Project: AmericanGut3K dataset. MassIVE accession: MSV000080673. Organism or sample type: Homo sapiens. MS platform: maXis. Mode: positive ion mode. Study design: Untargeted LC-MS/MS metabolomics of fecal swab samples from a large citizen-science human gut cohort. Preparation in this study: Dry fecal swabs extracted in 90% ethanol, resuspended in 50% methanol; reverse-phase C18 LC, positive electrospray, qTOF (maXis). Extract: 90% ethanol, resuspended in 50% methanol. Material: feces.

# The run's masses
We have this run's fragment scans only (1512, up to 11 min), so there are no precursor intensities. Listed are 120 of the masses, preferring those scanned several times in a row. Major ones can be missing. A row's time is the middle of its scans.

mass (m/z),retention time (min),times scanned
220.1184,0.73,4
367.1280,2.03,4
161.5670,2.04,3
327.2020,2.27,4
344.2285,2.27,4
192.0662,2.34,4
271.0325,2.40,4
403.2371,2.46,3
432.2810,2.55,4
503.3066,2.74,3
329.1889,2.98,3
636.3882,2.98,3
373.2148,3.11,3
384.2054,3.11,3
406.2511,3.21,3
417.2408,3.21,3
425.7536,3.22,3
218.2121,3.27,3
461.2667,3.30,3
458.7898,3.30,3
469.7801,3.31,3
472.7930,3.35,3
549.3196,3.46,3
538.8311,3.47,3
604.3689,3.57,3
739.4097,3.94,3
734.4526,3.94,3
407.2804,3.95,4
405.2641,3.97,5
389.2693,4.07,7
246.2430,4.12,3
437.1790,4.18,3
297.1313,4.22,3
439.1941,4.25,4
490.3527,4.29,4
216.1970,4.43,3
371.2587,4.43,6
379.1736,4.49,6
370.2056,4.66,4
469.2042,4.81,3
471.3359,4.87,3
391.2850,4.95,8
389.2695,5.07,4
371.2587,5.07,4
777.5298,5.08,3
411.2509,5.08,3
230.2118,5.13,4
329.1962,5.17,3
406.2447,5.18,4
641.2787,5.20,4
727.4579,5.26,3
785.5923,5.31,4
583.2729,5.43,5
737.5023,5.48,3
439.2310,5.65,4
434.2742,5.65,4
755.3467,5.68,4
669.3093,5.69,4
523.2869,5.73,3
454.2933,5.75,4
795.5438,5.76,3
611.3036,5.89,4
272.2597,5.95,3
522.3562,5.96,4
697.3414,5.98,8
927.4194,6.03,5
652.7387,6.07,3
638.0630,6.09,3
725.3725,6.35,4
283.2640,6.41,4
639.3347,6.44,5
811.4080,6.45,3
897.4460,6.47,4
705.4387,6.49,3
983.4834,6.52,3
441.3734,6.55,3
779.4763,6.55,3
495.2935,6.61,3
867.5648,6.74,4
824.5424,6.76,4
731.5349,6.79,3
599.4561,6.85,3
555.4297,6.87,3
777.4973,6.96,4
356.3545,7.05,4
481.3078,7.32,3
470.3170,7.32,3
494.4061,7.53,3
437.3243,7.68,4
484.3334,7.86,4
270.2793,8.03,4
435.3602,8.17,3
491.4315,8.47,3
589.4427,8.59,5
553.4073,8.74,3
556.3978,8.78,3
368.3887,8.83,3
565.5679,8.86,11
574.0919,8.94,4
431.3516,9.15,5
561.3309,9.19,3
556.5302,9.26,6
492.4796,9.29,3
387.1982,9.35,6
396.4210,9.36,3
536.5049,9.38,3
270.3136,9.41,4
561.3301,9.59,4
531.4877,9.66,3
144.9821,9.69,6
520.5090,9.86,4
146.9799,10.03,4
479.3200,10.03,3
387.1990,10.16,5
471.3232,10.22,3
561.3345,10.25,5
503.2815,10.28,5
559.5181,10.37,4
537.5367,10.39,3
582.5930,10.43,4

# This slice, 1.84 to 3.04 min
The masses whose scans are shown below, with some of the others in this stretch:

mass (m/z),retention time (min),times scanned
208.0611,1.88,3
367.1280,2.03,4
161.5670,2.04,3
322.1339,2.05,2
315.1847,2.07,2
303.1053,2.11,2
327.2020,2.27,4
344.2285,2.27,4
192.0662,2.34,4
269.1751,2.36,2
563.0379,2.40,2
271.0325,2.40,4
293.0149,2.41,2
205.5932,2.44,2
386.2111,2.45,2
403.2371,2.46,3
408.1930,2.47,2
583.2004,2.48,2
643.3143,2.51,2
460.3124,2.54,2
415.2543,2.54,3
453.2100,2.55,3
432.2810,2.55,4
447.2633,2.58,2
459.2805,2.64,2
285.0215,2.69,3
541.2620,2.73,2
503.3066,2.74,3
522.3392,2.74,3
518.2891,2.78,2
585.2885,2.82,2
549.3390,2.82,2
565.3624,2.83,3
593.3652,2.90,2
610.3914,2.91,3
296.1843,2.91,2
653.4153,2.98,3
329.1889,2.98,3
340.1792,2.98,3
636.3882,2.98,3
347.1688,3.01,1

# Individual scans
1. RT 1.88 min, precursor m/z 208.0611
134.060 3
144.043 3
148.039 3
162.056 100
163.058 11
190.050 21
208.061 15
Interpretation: Ion C10H10NO4+, likely [M+H]+ of C10H9NO4; structure open.
Structure candidates for C10H9NO4 [M+H]+, most likely first: 2-(6-hydroxy-2-oxo-1,3-dihydroindol-3-yl)acetic acid, O=C(O)CC1C(=O)Nc2cc(O)ccc21, p=8% | 2-(7-hydroxy-2-oxo-1,3-dihydroindol-3-yl)acetic acid, O=C(O)CC1C(=O)Nc2c(O)cccc21, p=7% | 2-(5-hydroxy-2-oxo-1,3-dihydroindol-3-yl)acetic acid, O=C(O)CC1C(=O)Nc2ccc(O)cc21 (in silico), p=5% | something else, p=80%
Peaks: 208.061 precursor | 190.050 C10H8NO3+ | 162.056 C9H8NO2+

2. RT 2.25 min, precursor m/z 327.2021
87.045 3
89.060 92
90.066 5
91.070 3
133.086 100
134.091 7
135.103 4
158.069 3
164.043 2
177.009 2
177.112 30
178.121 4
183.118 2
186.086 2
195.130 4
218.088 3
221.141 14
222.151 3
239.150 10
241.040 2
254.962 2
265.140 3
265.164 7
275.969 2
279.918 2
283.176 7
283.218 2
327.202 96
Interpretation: Composition C14H31O8+; not identified further. Class: Organooxygen compounds.
Peaks: 327.202 precursor | 283.176 C12H27O7+ | 265.164 C12H25O6+ | 239.150 C10H23O6+ | 177.112 C8H17O4+ | 133.086 C6H13O3+ | 89.060 C4H9O2+

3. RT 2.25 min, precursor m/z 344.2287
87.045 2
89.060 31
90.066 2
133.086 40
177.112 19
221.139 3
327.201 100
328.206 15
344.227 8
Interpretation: [M+NH4]+ of C14H30O8: heptaethylene glycol, OCCOCCOCCOCCOCCOCCOCCO. Class: Organooxygen compounds.
Structure candidates for C14H30O8 [M+NH4]+, most likely first: heptaethylene glycol, OCCOCCOCCOCCOCCOCCOCCO, p=97% | something else, p=3%
Peaks: 344.227 precursor | 327.201 C14H31O8+ | 177.112 C8H17O4+ (*CCOCCOCCOCCO) | 133.086 C6H13O3+ (*CCOCCOCCO) | 89.060 C4H9O2+ (*CCOCCO)

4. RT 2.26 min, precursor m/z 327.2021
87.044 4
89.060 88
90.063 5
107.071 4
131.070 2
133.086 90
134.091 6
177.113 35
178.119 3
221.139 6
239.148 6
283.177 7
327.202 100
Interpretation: Elutes with scan 3, and the two masses fit one molecule, C14H30O8, as [M+NH4]+ there and [M+H]+ here. That would make the ion C14H31O8+.
Peaks: 327.202 precursor | 283.177 C12H27O7+ | 221.139 C10H21O5+ | 177.113 C8H17O4+ | 133.086 C6H13O3+ | 107.071 C4H11O3+ | 89.060 C4H9O2+ | 87.044 C4H7O2+

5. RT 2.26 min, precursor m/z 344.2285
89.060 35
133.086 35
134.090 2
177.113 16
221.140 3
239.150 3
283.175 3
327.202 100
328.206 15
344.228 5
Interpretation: [M+NH4]+ of C14H30O8: heptaethylene glycol, OCCOCCOCCOCCOCCOCCOCCO. Class: Organooxygen compounds.
Structure candidates for C14H30O8 [M+NH4]+, most likely first: heptaethylene glycol, OCCOCCOCCOCCOCCOCCOCCO, p=97% | something else, p=3%
Peaks: 344.228 precursor | 327.202 C14H31O8+ | 177.113 C8H17O4+ (*CCOCCOCCOCCO) | 133.086 C6H13O3+ (*CCOCCOCCO) | 89.060 C4H9O2+ (*CCOCCO)

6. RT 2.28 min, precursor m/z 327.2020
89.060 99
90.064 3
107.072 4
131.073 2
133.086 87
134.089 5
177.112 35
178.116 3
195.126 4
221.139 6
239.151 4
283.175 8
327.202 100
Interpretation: Appears at about the same time as scan 3, and together they fit one molecule, C14H30O8, as [M+NH4]+ there and [M+H]+ here. So this ion is probably C14H31O8+.
Peaks: 327.202 precursor | 283.175 C12H27O7+ | 221.139 C10H21O5+ | 177.112 C8H17O4+ | 133.086 C6H13O3+ | 89.060 C4H9O2+

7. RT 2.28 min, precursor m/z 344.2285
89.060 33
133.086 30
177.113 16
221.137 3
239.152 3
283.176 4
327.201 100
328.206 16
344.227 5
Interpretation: [M+NH4]+ of C14H30O8: heptaethylene glycol, OCCOCCOCCOCCOCCOCCOCCO. Class: Organooxygen compounds.
Structure candidates for C14H30O8 [M+NH4]+, most likely first: heptaethylene glycol, OCCOCCOCCOCCOCCOCCOCCO, p=97% | something else, p=3%
Peaks: 344.227 precursor | 327.201 C14H31O8+ | 177.113 C8H17O4+ (*CCOCCOCCOCCO) | 133.086 C6H13O3+ (*CCOCCOCCO) | 89.060 C4H9O2+ (*CCOCCO)

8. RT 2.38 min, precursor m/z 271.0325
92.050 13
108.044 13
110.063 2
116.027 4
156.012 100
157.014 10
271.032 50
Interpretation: [M+H]+, C9H10N4O2S2, S(=O)(=O)(Nc1nnc(C)s1)c1ccc(N)cc1, sulfamethizole [level 2]. Compound class: Benzenoids > Benzene and substituted derivatives.
Peaks: 271.032 precursor | 156.012 C6H6NO2S+ (*S(=O)(=O)c1ccc(N)cc1) | 116.027 C3H6N3S+ | 108.044 C6H6NO+ | 92.050 C6H6N+ (*c1ccc(N)cc1)

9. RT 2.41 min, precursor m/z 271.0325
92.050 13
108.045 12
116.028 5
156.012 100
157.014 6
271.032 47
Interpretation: Neutral formula C9H10N4O2S2 ([M+H]+); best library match sulfamethizole, SMILES Cc1nnc(NS(=O)(=O)c2ccc(N)cc2)s1. Stereochemistry is not determined.
Peaks: 271.032 precursor | 156.012 C6H6NO2S+ (*S(=O)(=O)c1ccc(N)cc1) | 116.028 C3H6N3S+ | 108.045 C6H6NO+ | 92.050 C6H6N+ (*c1ccc(N)cc1)

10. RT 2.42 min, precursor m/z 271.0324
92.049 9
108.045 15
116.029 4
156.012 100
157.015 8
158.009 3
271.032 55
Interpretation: C9H10N4O2S2, seen as [M+H]+. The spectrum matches sulfamethizole, Cc1nnc(NS(=O)(=O)c2ccc(N)cc2)s1 (MSI level 2). (Benzene and substituted derivatives).
Peaks: 271.032 precursor | 158.009 C6H8NS2+ | 156.012 C6H6NO2S+ (*S(=O)(=O)c1ccc(N)cc1) | 116.029 C3H6N3S+ | 108.045 C6H6NO+ | 92.049 C6H6N+ (*c1ccc(N)cc1)

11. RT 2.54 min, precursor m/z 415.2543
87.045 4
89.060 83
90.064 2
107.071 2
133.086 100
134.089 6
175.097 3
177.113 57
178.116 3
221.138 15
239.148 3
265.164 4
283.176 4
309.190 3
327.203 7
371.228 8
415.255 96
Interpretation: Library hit: Nonaethylene glycol; C18H38O10; [M+H]+; OCCOCCOCCOCCOCCOCCOCCOCCOCCO. Regioisomers cannot be ruled out by MS2. Class: Organooxygen compounds.
Peaks: 415.255 precursor | 371.228 C16H35O9+ | 327.203 C14H31O8+ (*OCCOCCOCCOCCOCCOCCOCCO) | 309.190 C14H29O7+ (*CCOCCOCCOCCOCCOCCOCCO) | 283.176 C12H27O7+ (*OCCOCCOCCOCCOCCOCCO) | 221.138 C10H21O5+ (*CCOCCOCCOCCOCCO) | 177.113 C8H17O4+ (*CCOCCOCCOCCO) | 175.097 C8H15O4+ | 133.086 C6H13O3+ (*CCOCCOCCO) | 107.071 C4H11O3+ (*OCCOCCO) | 89.060 C4H9O2+ (*CCOCCO) | 87.045 C4H7O2+

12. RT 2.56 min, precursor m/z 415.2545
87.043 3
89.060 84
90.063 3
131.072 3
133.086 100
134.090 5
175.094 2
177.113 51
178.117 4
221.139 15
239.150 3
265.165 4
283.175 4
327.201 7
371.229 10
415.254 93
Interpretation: [M+H]+, C18H38O10, OCCOCCOCCOCCOCCOCCOCCOCCOCCO, Nonaethylene glycol [level 2]. (Organic oxygen compounds > Organooxygen compounds).
Peaks: 415.254 precursor | 371.229 C16H35O9+ | 327.201 C14H31O8+ (*OCCOCCOCCOCCOCCOCCOCCO) | 283.175 C12H27O7+ (*OCCOCCOCCOCCOCCOCCO) | 265.165 C12H25O6+ (*CCOCCOCCOCCOCCOCCO) | 239.150 C10H23O6+ (*OCCOCCOCCOCCOCCO) | 221.139 C10H21O5+ (*CCOCCOCCOCCOCCO) | 177.113 C8H17O4+ (*CCOCCOCCOCCO) | 133.086 C6H13O3+ (*CCOCCOCCO) | 131.072 C6H11O3+ | 89.060 C4H9O2+ (*CCOCCO) | 87.043 C4H7O2+

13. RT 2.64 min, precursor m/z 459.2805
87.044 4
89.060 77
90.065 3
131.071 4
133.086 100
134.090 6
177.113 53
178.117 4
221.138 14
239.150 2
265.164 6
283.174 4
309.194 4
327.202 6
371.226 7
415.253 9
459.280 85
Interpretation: Neutral formula C20H42O11 ([M+H]+); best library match decaethylene glycol, SMILES OCCOCCOCCOCCOCCOCCOCCOCCOCCOCCO.
Peaks: 459.280 precursor | 415.253 C18H39O10+ | 327.202 C14H31O8+ (*OCCOCCOCCOCCOCCOCCOCCO) | 239.150 C10H23O6+ (*OCCOCCOCCOCCOCCO) | 221.138 C10H21O5+ (*CCOCCOCCOCCOCCO) | 177.113 C8H17O4+ (*CCOCCOCCOCCO) | 133.086 C6H13O3+ (*CCOCCOCCO) | 131.071 C6H11O3+ | 89.060 C4H9O2+ (*CCOCCO) | 87.044 C4H7O2+

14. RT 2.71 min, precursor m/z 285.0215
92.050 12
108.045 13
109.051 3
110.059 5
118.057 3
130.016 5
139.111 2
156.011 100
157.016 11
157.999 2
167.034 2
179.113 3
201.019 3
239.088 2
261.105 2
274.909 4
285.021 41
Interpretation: Tentative: Sulfachloropyridazine (C10H9ClN4O2S, [M+H]+), Nc1ccc(S(=O)(=O)Nc2ccc(Cl)nn2)cc1, or a close isomer. Could also be Sulfaclozine (Nc1ccc(S(=O)(=O)Nc2cncc(Cl)n2)cc1). Belongs to Benzene and substituted derivatives.
Peaks: 285.021 precursor | 156.011 C6H6NO2S+ | 108.045 C6H6NO+ | 92.050 C6H6N+

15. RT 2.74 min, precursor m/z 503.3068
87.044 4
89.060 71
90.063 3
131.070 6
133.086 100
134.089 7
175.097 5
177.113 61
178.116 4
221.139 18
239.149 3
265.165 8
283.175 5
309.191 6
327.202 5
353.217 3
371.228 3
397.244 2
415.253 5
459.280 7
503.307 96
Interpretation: Neutral formula C22H46O12 ([M+H]+); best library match undecaethylene glycol, SMILES OCCOCCOCCOCCOCCOCCOCCOCCOCCOCCOCCO.
Peaks: 503.307 precursor | 327.202 C14H31O8+ (*OCCOCCOCCOCCOCCOCCOCCO) | 283.175 C12H27O7+ (*OCCOCCOCCOCCOCCOCCO) | 265.165 C12H25O6+ (*CCOCCOCCOCCOCCOCCO) | 239.149 C10H23O6+ (*OCCOCCOCCOCCOCCO) | 221.139 C10H21O5+ (*CCOCCOCCOCCOCCO) | 177.113 C8H17O4+ (*CCOCCOCCOCCO) | 175.097 C8H15O4+ | 133.086 C6H13O3+ (*CCOCCOCCO) | 131.070 C6H11O3+ | 89.060 C4H9O2+ (*CCOCCO) | 87.044 C4H7O2+

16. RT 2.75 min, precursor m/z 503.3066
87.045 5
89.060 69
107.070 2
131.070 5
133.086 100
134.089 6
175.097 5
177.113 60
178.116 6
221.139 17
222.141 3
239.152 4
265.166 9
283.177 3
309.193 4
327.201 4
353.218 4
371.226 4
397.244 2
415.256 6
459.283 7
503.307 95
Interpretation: [M+H]+, C22H46O12, OCCOCCOCCOCCOCCOCCOCCOCCOCCOCCOCCO, undecaethylene glycol [level 2].
Peaks: 503.307 precursor | 459.283 C20H43O11+ | 327.201 C14H31O8+ (*OCCOCCOCCOCCOCCOCCOCCO) | 283.177 C12H27O7+ (*OCCOCCOCCOCCOCCOCCO) | 265.166 C12H25O6+ (*CCOCCOCCOCCOCCOCCO) | 221.139 C10H21O5+ (*CCOCCOCCOCCOCCO) | 177.113 C8H17O4+ (*CCOCCOCCOCCO) | 175.097 C8H15O4+ | 133.086 C6H13O3+ (*CCOCCOCCO) | 131.070 C6H11O3+ | 107.070 C4H11O3+ (*OCCOCCO) | 89.060 C4H9O2+ (*CCOCCO) | 87.045 C4H7O2+

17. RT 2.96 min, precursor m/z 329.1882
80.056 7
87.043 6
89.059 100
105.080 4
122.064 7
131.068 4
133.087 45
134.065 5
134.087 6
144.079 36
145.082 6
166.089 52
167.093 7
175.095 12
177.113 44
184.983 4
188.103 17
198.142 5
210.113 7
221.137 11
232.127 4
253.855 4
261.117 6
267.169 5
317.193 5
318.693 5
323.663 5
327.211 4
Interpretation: Ion formula probably C19H25N2O3+. This scan alone may not settle the call.
Peaks: 210.113 C11H16NO3+

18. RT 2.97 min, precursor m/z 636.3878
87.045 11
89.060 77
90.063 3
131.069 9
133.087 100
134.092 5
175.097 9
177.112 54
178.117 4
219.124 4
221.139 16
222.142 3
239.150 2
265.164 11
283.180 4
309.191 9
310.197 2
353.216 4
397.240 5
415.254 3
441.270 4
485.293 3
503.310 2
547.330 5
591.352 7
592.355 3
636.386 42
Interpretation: Small ions: 133.087 C6H13O3+, 89.060 C4H9O2+, 87.045 C4H7O2+. No formula scored well. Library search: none.

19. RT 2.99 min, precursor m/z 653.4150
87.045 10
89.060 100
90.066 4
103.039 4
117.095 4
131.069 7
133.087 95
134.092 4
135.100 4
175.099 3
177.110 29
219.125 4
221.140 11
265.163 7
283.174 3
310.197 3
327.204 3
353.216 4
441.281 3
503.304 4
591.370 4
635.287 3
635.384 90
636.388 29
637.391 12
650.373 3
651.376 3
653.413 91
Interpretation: Small ions: 133.087 C6H13O3+, 89.060 C4H9O2+, 87.045 C4H7O2+. No formula scored well. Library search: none.

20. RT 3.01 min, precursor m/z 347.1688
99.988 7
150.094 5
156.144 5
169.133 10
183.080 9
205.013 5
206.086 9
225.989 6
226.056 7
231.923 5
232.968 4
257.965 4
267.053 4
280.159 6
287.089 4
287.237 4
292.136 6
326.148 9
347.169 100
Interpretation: Ion formula probably C16H27O8+. This scan alone may not settle the call.

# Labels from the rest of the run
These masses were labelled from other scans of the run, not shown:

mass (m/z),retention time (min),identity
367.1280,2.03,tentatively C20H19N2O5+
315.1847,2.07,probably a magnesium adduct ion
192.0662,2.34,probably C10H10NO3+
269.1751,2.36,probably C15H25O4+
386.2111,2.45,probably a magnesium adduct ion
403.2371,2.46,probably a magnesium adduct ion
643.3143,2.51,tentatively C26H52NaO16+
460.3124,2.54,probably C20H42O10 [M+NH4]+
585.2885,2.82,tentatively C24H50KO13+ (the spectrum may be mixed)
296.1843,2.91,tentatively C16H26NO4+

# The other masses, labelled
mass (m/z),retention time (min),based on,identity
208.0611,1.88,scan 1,probably C10H9NO4 [M+H]+
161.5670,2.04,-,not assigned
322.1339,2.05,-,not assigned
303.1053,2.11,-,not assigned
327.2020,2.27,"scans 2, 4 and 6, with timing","probably [M+H]+ of the molecule that gives 344.2285 (heptaethylene glycol), usually a lab contaminant"
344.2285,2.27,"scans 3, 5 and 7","heptaethylene glycol, C14H30O8 [M+NH4]+, usually a lab contaminant"
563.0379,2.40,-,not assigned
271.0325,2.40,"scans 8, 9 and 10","putatively sulfamethizole, C9H10N4O2S2 [M+H]+, often an added standard"
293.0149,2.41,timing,"probably [M+Na]+ of the molecule that gives 271.0325 (putatively sulfamethizole), often an added standard"
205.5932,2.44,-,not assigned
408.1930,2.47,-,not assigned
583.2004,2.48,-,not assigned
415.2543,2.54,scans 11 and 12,"putatively Nonaethylene glycol, C18H38O10 [M+H]+, usually a lab contaminant"
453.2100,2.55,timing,"probably [M+K]+ of the molecule that gives 415.2543 (putatively Nonaethylene glycol), usually a lab contaminant"
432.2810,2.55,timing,"probably [M+NH4]+ of the molecule that gives 415.2543 (putatively Nonaethylene glycol), usually a lab contaminant"
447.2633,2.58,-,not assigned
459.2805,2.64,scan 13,"putatively decaethylene glycol, C20H42O11 [M+H]+, usually a lab contaminant"
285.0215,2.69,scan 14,"tentatively Sulfachloropyridazine or an isomer, C10H9ClN4O2S [M+H]+, often an added standard"
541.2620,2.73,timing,"probably [M+K]+ of the molecule that gives 503.3066 (putatively undecaethylene glycol), usually a lab contaminant"
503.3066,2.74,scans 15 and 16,"putatively undecaethylene glycol, C22H46O12 [M+H]+, usually a lab contaminant"
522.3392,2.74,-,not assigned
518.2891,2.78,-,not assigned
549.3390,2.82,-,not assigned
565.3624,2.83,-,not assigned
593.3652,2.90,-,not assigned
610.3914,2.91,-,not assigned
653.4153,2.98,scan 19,not assigned
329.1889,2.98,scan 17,tentatively C19H25N2O3+
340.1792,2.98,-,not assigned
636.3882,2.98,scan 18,not assigned
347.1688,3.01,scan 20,tentatively C16H27O8+

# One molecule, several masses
- At 2.27 min, 2 masses probably come from one molecule, heptaethylene glycol (C14H30O8), usually a lab contaminant: 344.2285 [M+NH4]+ and 327.2020 [M+H]+.
- At 2.40 min, 2 masses probably come from one molecule, putatively sulfamethizole (C9H10N4O2S2), often an added standard: 271.0325 [M+H]+ and 293.0149 [M+Na]+.
- At 2.54 min, 3 masses probably come from one molecule, putatively Nonaethylene glycol (C18H38O10), usually a lab contaminant: 415.2543 [M+H]+, 432.2810 [M+NH4]+ and 453.2100 [M+K]+.
- At 2.74 min, 2 masses probably come from one molecule, putatively undecaethylene glycol (C22H46O12), usually a lab contaminant: 503.3066 [M+H]+ and 541.2620 [M+K]+.